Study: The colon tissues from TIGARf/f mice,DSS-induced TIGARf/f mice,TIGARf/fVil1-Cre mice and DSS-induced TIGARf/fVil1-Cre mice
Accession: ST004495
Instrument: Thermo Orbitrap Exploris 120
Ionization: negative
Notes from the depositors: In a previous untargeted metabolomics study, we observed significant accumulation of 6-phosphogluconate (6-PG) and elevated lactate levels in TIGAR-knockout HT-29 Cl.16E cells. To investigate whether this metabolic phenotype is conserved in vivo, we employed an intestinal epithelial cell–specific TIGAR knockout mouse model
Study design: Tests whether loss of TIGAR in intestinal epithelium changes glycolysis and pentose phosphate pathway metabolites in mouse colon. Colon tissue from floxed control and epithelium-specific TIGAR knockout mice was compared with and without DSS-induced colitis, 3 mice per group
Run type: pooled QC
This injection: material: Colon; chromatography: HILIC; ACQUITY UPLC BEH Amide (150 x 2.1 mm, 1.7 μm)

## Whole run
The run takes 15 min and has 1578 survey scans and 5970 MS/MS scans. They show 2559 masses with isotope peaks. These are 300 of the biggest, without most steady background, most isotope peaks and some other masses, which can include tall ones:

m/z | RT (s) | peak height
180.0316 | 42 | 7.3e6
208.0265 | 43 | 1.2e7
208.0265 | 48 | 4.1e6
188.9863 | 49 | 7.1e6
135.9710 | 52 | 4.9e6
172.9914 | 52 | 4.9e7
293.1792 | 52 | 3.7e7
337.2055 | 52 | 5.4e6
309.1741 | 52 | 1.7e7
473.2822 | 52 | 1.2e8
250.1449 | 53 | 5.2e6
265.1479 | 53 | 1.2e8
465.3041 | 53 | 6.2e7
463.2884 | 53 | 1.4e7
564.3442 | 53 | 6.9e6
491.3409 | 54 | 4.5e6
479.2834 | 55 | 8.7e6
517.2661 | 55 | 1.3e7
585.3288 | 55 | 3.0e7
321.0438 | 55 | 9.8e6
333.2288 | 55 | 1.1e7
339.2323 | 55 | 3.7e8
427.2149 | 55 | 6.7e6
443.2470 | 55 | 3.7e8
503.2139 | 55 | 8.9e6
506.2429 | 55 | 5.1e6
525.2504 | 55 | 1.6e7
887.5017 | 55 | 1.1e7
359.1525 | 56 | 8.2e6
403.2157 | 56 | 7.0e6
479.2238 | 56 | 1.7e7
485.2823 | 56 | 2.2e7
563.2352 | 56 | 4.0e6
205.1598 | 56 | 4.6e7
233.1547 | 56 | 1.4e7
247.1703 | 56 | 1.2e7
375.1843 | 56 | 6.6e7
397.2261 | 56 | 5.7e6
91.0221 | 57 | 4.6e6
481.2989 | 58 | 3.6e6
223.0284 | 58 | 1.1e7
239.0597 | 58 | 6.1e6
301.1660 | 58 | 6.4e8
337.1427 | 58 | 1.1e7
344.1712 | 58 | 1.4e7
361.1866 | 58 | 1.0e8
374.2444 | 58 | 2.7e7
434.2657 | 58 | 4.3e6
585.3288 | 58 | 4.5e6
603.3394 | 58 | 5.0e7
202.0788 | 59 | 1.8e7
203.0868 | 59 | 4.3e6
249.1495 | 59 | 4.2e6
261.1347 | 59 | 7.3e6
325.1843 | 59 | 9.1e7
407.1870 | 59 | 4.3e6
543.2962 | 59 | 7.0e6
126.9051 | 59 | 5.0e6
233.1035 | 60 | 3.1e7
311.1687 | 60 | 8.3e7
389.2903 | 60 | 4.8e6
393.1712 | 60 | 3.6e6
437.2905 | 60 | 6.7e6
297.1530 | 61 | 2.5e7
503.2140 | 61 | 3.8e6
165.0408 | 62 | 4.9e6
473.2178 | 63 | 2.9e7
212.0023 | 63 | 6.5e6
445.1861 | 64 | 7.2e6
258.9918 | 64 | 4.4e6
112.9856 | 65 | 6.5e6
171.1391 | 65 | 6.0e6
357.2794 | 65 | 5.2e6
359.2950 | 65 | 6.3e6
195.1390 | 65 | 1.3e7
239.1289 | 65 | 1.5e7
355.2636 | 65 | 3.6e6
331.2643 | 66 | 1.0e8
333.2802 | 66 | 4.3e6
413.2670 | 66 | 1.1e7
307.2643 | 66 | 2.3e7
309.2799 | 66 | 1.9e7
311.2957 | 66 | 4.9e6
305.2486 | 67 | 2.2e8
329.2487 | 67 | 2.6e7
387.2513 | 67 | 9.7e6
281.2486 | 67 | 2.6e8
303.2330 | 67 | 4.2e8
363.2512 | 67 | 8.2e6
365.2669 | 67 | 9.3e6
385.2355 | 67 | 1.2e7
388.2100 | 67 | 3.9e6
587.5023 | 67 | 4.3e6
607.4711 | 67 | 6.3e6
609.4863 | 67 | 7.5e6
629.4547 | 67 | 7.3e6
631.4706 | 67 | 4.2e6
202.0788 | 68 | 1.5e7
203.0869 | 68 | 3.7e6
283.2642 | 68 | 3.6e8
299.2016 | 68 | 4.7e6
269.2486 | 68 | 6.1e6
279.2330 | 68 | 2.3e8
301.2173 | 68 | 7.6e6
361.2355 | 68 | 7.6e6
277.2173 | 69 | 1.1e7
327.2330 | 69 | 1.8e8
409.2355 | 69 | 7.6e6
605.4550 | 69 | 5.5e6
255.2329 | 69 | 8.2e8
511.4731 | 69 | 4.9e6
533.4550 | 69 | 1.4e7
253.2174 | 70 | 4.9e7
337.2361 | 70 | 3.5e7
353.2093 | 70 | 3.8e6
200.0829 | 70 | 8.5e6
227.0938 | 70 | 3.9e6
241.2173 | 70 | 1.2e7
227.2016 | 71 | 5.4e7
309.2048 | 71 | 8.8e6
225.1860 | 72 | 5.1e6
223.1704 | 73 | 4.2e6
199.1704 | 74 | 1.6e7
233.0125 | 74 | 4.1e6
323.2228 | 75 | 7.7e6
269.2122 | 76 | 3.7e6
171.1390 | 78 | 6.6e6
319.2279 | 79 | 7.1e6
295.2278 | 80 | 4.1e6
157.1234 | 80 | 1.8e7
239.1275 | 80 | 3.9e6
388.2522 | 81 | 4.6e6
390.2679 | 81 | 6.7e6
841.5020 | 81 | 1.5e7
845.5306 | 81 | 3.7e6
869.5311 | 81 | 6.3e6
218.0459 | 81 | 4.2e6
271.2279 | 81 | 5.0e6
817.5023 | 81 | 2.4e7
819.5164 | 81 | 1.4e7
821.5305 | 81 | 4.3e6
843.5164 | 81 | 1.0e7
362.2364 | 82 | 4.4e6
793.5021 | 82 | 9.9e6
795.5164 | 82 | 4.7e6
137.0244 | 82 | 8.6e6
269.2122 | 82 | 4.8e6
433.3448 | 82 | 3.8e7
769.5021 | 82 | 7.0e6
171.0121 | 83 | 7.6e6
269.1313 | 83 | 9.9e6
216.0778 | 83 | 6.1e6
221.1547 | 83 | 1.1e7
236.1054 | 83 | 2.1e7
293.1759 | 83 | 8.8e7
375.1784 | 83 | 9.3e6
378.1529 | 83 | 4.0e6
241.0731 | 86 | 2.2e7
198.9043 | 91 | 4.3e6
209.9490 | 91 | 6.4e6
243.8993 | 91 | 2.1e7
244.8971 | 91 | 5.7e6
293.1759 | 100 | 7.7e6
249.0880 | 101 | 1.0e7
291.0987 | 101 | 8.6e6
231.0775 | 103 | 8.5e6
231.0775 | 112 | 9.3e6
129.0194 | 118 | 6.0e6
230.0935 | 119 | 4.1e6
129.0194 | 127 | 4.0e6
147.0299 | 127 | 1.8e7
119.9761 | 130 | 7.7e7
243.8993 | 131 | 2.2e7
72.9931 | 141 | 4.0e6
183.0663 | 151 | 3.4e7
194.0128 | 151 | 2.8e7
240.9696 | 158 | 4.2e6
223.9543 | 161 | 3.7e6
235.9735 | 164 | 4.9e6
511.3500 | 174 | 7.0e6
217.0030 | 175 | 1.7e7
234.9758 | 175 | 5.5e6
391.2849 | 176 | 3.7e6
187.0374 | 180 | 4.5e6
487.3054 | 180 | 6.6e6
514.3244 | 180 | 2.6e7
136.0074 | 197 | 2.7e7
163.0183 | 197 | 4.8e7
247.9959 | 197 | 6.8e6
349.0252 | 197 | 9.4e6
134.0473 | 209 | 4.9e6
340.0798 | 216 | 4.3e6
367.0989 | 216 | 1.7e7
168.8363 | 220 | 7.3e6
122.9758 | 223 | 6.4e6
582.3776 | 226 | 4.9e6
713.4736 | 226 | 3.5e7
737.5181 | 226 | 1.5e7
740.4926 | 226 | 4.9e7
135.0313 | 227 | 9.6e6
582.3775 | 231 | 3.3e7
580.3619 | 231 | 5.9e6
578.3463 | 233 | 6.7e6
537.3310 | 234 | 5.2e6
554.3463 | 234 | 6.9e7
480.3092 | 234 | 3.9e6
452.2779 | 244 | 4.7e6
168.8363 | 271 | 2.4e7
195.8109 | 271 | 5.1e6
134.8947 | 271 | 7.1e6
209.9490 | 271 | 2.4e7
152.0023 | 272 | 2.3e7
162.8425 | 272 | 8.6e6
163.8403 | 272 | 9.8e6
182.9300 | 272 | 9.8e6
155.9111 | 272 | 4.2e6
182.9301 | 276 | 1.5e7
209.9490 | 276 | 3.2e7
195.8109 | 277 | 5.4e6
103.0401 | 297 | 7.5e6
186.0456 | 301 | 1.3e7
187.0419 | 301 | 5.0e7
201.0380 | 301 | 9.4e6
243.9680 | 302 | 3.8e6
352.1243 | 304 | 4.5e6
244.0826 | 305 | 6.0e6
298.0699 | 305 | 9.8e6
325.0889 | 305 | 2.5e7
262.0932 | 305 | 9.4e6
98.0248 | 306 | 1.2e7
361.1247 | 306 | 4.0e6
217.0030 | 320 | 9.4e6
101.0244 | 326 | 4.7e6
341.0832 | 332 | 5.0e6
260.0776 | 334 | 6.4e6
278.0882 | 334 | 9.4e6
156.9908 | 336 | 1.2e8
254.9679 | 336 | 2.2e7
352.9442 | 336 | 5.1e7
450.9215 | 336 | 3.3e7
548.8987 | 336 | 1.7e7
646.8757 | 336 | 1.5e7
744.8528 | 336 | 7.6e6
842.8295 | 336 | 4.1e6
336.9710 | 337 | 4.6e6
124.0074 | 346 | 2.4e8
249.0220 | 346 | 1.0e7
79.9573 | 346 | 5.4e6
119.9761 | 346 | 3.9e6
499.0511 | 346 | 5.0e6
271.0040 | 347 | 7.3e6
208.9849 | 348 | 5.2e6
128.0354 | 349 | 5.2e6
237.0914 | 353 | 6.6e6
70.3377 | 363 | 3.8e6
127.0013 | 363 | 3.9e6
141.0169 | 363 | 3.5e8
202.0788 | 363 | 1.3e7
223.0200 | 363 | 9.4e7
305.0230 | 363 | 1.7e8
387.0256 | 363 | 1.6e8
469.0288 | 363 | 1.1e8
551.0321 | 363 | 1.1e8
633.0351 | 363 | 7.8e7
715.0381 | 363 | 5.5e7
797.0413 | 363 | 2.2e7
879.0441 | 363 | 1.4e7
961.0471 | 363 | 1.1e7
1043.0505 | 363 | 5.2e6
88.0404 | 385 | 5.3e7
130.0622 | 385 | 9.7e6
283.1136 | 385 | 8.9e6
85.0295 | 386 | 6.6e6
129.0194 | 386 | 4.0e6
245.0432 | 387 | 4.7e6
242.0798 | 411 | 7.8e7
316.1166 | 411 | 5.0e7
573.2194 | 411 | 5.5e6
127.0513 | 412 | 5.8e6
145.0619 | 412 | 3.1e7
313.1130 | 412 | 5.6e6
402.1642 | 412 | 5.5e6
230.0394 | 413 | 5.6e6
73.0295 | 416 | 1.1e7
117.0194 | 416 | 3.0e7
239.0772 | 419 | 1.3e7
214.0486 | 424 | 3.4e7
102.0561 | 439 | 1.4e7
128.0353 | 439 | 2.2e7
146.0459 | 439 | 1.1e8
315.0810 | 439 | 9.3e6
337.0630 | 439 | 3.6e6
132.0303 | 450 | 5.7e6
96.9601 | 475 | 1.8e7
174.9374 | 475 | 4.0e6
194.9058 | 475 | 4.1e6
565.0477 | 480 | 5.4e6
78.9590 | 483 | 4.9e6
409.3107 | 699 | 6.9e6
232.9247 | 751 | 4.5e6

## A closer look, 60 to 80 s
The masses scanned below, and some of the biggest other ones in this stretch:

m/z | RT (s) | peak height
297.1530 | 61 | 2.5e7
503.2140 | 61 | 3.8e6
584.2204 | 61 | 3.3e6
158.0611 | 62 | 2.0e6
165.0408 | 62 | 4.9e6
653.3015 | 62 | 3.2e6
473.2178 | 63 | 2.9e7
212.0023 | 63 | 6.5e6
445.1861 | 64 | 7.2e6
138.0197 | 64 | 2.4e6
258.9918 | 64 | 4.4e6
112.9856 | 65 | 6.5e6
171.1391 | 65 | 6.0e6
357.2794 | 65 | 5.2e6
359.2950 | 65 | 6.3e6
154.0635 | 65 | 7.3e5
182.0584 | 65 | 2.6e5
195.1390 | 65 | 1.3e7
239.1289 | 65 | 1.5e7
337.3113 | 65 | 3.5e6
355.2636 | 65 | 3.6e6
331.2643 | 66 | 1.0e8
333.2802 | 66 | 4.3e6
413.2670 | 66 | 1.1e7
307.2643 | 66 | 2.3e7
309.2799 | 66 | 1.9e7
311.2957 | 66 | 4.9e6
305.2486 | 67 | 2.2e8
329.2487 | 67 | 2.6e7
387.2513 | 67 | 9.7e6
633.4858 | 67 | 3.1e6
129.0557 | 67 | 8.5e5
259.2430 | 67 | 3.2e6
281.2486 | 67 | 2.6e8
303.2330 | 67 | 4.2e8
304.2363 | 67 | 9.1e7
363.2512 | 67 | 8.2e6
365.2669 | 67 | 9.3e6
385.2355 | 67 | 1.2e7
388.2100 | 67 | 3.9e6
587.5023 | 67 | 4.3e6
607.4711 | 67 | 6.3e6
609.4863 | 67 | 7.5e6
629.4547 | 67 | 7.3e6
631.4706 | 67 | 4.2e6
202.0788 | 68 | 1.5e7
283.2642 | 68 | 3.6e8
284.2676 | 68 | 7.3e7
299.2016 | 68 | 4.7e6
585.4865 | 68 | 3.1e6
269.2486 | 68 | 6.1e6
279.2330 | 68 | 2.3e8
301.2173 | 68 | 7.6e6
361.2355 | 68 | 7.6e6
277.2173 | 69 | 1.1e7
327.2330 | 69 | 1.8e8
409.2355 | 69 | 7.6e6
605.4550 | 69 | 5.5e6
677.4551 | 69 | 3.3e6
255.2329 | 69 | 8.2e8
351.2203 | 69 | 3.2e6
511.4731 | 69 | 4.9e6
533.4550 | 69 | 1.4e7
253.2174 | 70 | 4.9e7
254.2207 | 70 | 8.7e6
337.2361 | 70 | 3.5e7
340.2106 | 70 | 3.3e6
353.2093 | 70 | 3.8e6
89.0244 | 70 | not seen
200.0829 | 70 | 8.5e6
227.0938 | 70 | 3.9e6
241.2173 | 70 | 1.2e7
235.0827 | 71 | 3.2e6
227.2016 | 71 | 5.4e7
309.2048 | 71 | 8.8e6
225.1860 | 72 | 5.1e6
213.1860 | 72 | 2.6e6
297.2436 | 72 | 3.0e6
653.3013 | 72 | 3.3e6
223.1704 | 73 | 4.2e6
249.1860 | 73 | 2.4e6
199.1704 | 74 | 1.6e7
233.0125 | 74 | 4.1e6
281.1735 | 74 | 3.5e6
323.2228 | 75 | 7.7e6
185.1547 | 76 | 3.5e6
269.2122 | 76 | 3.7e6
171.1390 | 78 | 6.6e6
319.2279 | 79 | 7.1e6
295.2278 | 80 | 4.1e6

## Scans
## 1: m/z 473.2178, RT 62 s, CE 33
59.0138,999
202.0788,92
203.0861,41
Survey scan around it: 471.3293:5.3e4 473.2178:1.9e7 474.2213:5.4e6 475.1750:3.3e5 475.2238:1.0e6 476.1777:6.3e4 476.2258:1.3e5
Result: Tentative composition C26H33O8-.
Possible structures for C24H30O6 [M+CH3COO]- (probability): 14% CC(=O)OCC(=O)C1(O)C(C)CC2C3CCC4=CC(=O)C=CC4(C)C3C(=O)CC21C; 86% none of these
Fragment ions: 59.0138 C2H3O2-

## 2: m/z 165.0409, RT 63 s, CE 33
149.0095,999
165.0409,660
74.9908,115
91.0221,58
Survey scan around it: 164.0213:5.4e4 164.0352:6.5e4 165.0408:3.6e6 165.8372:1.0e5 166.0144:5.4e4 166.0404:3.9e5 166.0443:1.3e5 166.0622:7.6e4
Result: Candidate ion formulas, none certain: C6H13OS2-, score 0.45.

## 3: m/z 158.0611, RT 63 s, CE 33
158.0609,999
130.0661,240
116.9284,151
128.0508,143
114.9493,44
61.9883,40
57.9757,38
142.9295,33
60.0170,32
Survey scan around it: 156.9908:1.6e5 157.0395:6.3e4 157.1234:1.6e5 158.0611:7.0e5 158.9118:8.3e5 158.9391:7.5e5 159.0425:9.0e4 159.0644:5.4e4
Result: Tentative composition C10H8NO-. This spectrum alone may not be enough to confirm it.
Fragment ions: 158.0609 C10H8NO- (precursor); 130.0661 C9H8N- loss of CO; 128.0508 C9H6N- loss of CH2O

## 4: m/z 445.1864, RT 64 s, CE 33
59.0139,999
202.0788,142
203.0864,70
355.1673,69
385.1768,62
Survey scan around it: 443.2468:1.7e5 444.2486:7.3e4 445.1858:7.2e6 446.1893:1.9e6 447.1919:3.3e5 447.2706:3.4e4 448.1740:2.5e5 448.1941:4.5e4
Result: Tentative composition C24H29O8-.
Fragment ions: 59.0139 C2H3O2-

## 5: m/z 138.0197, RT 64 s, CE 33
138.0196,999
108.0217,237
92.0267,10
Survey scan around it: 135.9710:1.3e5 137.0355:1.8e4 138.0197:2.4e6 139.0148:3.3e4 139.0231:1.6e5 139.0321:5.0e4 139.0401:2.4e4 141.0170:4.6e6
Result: [M-H]- of C6H5NO3; best candidate, uncertain: 4-Nitrophenol, O=[N+]([O-])c1ccc(O)cc1.

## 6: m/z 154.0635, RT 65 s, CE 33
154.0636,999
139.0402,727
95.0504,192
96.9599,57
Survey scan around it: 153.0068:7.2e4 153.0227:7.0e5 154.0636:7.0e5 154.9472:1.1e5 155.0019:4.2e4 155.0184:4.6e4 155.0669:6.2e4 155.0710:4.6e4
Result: Candidate ion formulas, none certain: C4H13NO3P-, score 0.58.

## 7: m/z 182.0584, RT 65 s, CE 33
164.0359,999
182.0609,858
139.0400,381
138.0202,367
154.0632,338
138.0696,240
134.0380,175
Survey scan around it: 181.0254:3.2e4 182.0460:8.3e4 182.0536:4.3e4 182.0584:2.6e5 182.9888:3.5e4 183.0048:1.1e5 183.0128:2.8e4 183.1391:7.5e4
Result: Likely metal adduct ion.

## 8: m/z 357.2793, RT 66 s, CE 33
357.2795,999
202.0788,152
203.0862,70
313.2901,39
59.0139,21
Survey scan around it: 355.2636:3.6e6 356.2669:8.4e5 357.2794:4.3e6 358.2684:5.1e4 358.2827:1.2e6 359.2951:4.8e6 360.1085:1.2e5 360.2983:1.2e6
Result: Ion formula C24H37O2-; adduct and structure open.

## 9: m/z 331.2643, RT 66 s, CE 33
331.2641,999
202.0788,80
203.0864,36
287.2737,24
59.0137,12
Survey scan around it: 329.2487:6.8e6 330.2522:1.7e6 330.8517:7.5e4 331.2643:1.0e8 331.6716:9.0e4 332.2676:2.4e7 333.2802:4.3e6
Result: Ion formula C22H35O2-; adduct and structure open.

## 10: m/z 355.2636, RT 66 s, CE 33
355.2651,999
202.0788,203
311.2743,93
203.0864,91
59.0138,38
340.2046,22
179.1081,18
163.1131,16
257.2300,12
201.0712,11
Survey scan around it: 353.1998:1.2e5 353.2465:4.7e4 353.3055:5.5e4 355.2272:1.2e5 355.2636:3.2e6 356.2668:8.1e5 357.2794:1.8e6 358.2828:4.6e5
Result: Mass differences fit CO2 to 311.2743. Small ions: 163.1131 C11H15O-, 59.0138 C2H3O2-.

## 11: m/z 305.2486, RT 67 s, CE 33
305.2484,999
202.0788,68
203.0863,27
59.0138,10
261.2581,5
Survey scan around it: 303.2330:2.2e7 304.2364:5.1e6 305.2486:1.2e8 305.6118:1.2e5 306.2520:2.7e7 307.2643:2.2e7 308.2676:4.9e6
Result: Ion formula C20H33O2-; adduct and structure open.

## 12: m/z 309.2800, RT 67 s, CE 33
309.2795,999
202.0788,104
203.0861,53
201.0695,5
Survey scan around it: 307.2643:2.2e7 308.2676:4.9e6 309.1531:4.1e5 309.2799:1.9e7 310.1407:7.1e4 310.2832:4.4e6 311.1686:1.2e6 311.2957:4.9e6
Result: Ion C20H37O2-, likely [M-H]- of C20H38O2; structure open.

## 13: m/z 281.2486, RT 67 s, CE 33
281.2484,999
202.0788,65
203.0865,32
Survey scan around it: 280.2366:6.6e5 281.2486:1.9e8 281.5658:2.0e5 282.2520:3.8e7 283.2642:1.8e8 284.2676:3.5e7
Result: Ion formula C18H33O2-; adduct and structure open.

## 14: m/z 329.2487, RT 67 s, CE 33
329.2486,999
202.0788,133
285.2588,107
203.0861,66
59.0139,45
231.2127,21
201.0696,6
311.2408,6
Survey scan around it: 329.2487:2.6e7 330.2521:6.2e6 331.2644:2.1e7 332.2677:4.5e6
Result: Ion formula C22H33O2-; adduct and structure open.

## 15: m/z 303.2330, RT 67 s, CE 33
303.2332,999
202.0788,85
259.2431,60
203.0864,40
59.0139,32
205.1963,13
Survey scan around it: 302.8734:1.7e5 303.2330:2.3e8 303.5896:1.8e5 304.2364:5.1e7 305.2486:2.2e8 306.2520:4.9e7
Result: Ion formula C20H31O2-; adduct and structure open.

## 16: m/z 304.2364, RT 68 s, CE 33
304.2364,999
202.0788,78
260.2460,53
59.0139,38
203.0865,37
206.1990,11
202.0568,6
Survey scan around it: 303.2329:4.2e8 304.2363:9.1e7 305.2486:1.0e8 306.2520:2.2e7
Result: Tentative composition C20H31O2-. The selected precursor is its M+1 isotope peak.

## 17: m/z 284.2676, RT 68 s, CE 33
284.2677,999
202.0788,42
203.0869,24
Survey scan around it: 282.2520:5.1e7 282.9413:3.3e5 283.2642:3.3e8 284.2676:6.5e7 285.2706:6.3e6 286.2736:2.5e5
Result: Ion formula C18H35O2-; adduct and structure open. The selected precursor is its M+1 isotope peak.

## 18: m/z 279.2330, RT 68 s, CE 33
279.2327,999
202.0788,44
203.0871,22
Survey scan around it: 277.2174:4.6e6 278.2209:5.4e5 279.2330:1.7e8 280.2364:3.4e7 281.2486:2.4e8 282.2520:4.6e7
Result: Tentative composition C18H31O2-.

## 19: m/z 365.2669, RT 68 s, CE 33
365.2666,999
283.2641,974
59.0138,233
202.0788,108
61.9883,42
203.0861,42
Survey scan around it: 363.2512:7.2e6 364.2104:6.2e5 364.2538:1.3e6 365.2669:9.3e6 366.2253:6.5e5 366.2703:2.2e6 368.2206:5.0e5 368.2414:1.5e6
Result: Small ions: 59.0138 C2H3O2-. Candidate ion formulas, none certain: C20H36F3O2-, score 0.12.

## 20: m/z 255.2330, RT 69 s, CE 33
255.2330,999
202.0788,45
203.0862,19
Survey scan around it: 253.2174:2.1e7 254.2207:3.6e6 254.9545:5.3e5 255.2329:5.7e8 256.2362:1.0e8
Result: Ion C16H31O2-, likely [M-H]- of C16H32O2; structure open.

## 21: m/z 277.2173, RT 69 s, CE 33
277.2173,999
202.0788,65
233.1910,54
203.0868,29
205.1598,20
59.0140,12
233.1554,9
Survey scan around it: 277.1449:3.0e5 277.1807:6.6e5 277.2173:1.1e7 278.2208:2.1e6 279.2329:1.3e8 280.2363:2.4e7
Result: Ion C18H29O2-, likely [M-H]- of C18H30O2; structure open.
Fragment ions: 277.2173 C18H29O2- (precursor); 233.1910 C16H25O- loss of C2H4O; 233.1554 C15H21O2- loss of C3H8; 205.1598 C14H21O- loss of C4H8O; 59.0140 C2H3O2-

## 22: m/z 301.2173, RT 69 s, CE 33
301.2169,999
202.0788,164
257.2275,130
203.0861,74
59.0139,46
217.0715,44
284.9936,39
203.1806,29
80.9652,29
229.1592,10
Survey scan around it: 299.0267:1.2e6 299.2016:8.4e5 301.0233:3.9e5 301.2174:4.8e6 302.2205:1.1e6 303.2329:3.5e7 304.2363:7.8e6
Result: Ion formula C20H29O2-; adduct and structure open.

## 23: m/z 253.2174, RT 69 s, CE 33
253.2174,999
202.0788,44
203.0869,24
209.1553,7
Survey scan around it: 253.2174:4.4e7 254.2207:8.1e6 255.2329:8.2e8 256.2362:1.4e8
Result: Ion C16H29O2-, likely [M-H]- of C16H30O2; structure open.

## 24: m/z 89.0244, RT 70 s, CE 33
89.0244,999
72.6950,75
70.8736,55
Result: Ion formula C3H5O3-; adduct and structure open. A better scan would help confirm this.

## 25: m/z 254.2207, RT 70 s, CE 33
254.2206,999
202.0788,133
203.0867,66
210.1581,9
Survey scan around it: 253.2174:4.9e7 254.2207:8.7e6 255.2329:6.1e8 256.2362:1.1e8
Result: Tentative composition C16H29O2-. The selected precursor is its M+1 isotope peak.

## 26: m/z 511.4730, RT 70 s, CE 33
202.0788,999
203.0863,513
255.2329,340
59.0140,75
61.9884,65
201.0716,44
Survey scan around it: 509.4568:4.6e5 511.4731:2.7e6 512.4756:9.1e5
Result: Comes out with scan 20, and the two masses fit one molecule, C16H32O2, as [M-H]- there and [2M-H]- here. So this ion is probably C32H63O4-.

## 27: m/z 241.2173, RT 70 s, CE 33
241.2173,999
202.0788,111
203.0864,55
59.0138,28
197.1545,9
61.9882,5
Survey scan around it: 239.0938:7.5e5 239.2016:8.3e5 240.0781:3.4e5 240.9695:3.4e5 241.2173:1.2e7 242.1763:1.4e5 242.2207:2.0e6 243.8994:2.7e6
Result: Ion formula C15H29O2-; adduct and structure open.

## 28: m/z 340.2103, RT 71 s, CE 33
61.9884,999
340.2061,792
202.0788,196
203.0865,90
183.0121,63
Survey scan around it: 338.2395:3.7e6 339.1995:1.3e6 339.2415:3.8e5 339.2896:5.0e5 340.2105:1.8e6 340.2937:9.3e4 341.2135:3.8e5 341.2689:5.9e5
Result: Unassigned.

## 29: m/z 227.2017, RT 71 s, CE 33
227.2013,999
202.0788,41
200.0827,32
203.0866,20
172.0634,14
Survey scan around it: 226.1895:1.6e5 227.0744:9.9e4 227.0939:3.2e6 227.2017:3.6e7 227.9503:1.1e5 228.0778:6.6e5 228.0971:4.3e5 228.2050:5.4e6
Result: Ion C14H27O2-, likely [M-H]- of C14H28O2; structure open.

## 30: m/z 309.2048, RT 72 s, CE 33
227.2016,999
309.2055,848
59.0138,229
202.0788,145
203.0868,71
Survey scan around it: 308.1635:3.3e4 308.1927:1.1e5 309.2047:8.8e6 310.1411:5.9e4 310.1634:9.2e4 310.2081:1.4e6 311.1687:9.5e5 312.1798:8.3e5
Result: Comes out with scan 29, and together they fit one molecule, C14H28O2, as [M-H]- there and [M-H+CH3COONa]- here. From this scan alone: Tentatively the lipid FA 15:0 (C15H30O2, [M-H+HCOONa]-). This ion alone may not settle the call.
Fragment ions: 309.2055 C16H30NaO4- (precursor); 227.2016 C14H27O2- loss of C2H3NaO2; 59.0138 C2H3O2-

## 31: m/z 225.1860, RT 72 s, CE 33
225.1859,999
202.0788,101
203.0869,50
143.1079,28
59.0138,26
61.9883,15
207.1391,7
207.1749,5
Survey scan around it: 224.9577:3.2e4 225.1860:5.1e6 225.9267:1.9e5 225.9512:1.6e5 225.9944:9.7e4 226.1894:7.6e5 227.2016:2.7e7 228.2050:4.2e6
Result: Ion formula C14H25O2-; adduct and structure open.

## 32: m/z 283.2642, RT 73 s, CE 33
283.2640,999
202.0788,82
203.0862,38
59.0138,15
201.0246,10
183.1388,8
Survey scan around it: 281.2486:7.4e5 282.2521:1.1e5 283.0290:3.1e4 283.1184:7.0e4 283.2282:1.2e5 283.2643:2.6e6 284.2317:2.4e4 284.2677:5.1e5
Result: Ion C18H35O2-, likely [M-H]- of C18H36O2; structure open.

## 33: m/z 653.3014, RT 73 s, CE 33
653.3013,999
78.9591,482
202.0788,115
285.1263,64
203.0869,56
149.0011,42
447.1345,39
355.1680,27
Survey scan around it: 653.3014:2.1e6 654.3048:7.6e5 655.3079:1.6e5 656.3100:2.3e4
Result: Tentative composition C33H51O9P2-.
Fragment ions: 653.3013 C33H51O9P2- (precursor); 447.1345 C19H29O8P2-; 355.1680 C18H28O5P-; 285.1263 C14H22O4P-; 149.0011 C4H6O4P-; 78.9591 O3P-

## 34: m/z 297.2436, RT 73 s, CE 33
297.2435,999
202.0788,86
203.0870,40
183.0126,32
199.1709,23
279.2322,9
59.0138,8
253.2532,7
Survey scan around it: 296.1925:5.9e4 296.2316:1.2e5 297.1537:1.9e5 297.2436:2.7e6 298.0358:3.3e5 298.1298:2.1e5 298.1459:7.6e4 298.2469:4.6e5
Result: Ion C18H33O3-, likely [M-H]- of C18H34O3; structure open.

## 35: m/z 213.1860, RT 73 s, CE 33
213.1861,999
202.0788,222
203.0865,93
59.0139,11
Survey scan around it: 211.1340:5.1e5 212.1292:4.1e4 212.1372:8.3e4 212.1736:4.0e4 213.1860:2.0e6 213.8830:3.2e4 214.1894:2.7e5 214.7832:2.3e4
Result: Tentative composition C13H25O2-.

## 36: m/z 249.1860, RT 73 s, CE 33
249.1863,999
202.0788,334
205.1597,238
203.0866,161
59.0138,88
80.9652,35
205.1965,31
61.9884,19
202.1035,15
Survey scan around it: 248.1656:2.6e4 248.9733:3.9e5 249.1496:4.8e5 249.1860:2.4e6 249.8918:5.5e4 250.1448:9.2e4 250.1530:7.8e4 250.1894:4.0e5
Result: Ion formula C16H25O2-; adduct and structure open.

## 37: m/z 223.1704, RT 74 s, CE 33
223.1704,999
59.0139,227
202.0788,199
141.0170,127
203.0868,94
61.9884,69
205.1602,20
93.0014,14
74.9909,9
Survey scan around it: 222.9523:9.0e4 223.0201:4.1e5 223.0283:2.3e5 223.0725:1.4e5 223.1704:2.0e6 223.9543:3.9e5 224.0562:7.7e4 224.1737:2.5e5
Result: Ion formula C14H23O2-; adduct and structure open.

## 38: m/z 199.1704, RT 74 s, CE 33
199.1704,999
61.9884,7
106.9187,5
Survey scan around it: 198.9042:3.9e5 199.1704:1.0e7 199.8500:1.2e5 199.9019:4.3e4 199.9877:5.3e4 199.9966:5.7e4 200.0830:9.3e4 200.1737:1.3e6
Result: Tentative composition C12H23O2-.

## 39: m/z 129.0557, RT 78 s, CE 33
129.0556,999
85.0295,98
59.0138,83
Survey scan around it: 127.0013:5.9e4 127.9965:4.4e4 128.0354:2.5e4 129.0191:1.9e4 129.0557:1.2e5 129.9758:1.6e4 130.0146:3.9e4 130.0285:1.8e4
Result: Ion formula C6H9O3-; adduct and structure open.
Fragment ions: 129.0556 C6H9O3- (precursor); 85.0295 C4H5O2- loss of C2H4O; 59.0138 C2H3O2- loss of C4H6O

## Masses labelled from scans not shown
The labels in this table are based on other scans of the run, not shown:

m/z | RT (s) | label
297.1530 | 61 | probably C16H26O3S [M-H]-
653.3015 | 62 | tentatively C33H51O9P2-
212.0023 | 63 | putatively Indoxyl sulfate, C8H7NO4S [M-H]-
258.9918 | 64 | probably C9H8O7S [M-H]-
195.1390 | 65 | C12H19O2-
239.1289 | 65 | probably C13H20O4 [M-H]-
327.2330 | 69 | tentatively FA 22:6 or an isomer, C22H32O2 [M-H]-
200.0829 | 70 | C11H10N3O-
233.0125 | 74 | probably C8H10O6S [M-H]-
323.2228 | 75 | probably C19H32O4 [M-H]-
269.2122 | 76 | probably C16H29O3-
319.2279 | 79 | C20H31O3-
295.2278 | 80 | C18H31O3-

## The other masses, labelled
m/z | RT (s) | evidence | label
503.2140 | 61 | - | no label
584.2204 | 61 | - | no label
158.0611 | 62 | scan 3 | tentatively C10H8NO-
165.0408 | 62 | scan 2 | no label
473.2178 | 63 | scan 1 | tentatively C26H33O8-
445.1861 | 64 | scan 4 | tentatively C24H29O8-
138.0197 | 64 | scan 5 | tentatively 4-Nitrophenol, C6H5NO3 [M-H]-, usually a lab contaminant
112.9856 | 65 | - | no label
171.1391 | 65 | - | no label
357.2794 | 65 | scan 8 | probably C24H37O2-
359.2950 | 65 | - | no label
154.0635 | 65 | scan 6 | no label
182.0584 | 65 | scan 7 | probably a metal adduct ion
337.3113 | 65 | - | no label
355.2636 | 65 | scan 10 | no label
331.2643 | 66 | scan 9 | probably C22H35O2-
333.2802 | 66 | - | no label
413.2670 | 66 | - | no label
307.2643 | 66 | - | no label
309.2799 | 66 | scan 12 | probably C20H38O2 [M-H]-
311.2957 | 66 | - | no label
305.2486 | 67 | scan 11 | probably C20H33O2-, which with 387.2513 and 633.4858 fits [M-H]- of C20H34O2
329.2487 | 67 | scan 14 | probably C22H33O2-
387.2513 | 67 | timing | probably [M-H+CH3COONa]- of the molecule that gives 305.2486 (C20H34O2)
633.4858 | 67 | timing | probably [2M+Na-2H]- of the molecule that gives 305.2486 (C20H34O2)
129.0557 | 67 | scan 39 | C6H9O3-
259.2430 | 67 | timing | probably an in-source fragment of the molecule that gives 303.2330 (C20H32O2)
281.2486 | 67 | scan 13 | probably C18H33O2-, which with 363.2512 and 585.4865 fits [M-H]- of C18H34O2
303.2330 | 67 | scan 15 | probably C20H31O2-, which with 385.2355, 607.4711, 629.4547 and 259.2430 fits [M-H]- of C20H32O2
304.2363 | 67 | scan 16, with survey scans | probably an isotope peak of 303.2330
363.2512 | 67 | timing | probably [M-H+CH3COONa]- of the molecule that gives 281.2486 (C18H34O2)
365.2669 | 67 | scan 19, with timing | probably [M-H+CH3COONa]- of the molecule that gives 283.2642 (C18H36O2)
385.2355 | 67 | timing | probably [M-H+CH3COONa]- of the molecule that gives 303.2330 (C20H32O2)
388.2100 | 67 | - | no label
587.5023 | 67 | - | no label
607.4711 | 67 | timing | probably [2M-H]- of the molecule that gives 303.2330 (C20H32O2)
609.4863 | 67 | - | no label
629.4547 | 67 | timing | probably [2M+Na-2H]- of the molecule that gives 303.2330 (C20H32O2)
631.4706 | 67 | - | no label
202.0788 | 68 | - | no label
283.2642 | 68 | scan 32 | probably C18H36O2 [M-H]-
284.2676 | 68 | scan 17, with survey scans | probably an isotope peak of 283.2642
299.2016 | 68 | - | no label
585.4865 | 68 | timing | probably [2M+Na-2H]- of the molecule that gives 281.2486 (C18H34O2)
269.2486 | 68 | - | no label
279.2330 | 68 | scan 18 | tentatively C18H31O2-
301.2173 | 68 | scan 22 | probably C20H29O2-
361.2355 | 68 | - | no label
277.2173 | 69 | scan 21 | probably C18H30O2 [M-H]-
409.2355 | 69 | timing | probably [M-H+CH3COONa]- of the molecule that gives 327.2330 (tentatively FA 22:6 or an isomer)
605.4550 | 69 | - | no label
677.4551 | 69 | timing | probably [2M+Na-2H]- of the molecule that gives 327.2330 (tentatively FA 22:6 or an isomer)
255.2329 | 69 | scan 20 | probably C16H32O2 [M-H]-
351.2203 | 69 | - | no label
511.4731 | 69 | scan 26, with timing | probably [2M-H]- of the molecule that gives 255.2329 (C16H32O2)
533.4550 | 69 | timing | probably [2M+Na-2H]- of the molecule that gives 255.2329 (C16H32O2)
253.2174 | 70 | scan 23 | probably C16H30O2 [M-H]-
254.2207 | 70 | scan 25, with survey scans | probably an isotope peak of 253.2174
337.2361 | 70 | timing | probably [M-H+CH3COONa]- of the molecule that gives 255.2329 (C16H32O2)
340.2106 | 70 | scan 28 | no label
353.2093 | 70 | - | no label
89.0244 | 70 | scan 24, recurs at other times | probably C3H5O3- (not in the survey scan, so doubtful) (perhaps background, or a peak's tail)
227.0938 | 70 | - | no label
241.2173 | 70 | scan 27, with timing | probably [M-H]- of the molecule that gives 309.2048 (tentatively FA 15:0)
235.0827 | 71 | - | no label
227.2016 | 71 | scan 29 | probably C14H28O2 [M-H]-
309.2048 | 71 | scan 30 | tentatively FA 15:0, C15H30O2 [M-H+HCOONa]-
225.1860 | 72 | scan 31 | probably C14H25O2-
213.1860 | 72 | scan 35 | tentatively C13H25O2-
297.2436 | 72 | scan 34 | probably C18H34O3 [M-H]-
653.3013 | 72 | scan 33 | tentatively C33H51O9P2-
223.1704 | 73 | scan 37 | probably C14H23O2-
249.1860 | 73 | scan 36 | probably C16H25O2-
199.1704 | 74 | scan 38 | tentatively C12H23O2-
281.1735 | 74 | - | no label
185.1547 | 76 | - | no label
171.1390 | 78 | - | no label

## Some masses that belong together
- At 67 s, 3 masses probably come from one molecule, C20H34O2: 305.2486 [M-H]-, 387.2513 [M-H+CH3COONa]- and 633.4858 [2M+Na-2H]-.
- At 67 s, 5 masses probably come from one molecule, C20H32O2: 303.2330 [M-H]-, 385.2355 [M-H+CH3COONa]-, 607.4711 [2M-H]-, 629.4547 [2M+Na-2H]- and 259.2430 fragment.
- At 67 s, 3 masses probably come from one molecule, C18H34O2: 281.2486 [M-H]-, 363.2512 [M-H+CH3COONa]- and 585.4865 [2M+Na-2H]-.
- At 68 s, 2 masses probably come from one molecule, C18H36O2: 283.2642 [M-H]- and 365.2669 [M-H+CH3COONa]-.
- At 69 s, 3 masses probably come from one molecule, tentatively FA 22:6 or an isomer (C22H32O2): 327.2330 [M-H]-, 409.2355 [M-H+CH3COONa]- and 677.4551 [2M+Na-2H]-.
- At 69 s, 4 masses probably come from one molecule, C16H32O2: 255.2329 [M-H]-, 337.2361 [M-H+CH3COONa]-, 511.4731 [2M-H]- and 533.4550 [2M+Na-2H]-.
- At 71 s, 2 masses probably come from one molecule, tentatively FA 15:0 (C15H30O2): 309.2048 [M-H+HCOONa]- and 241.2173 [M-H]-.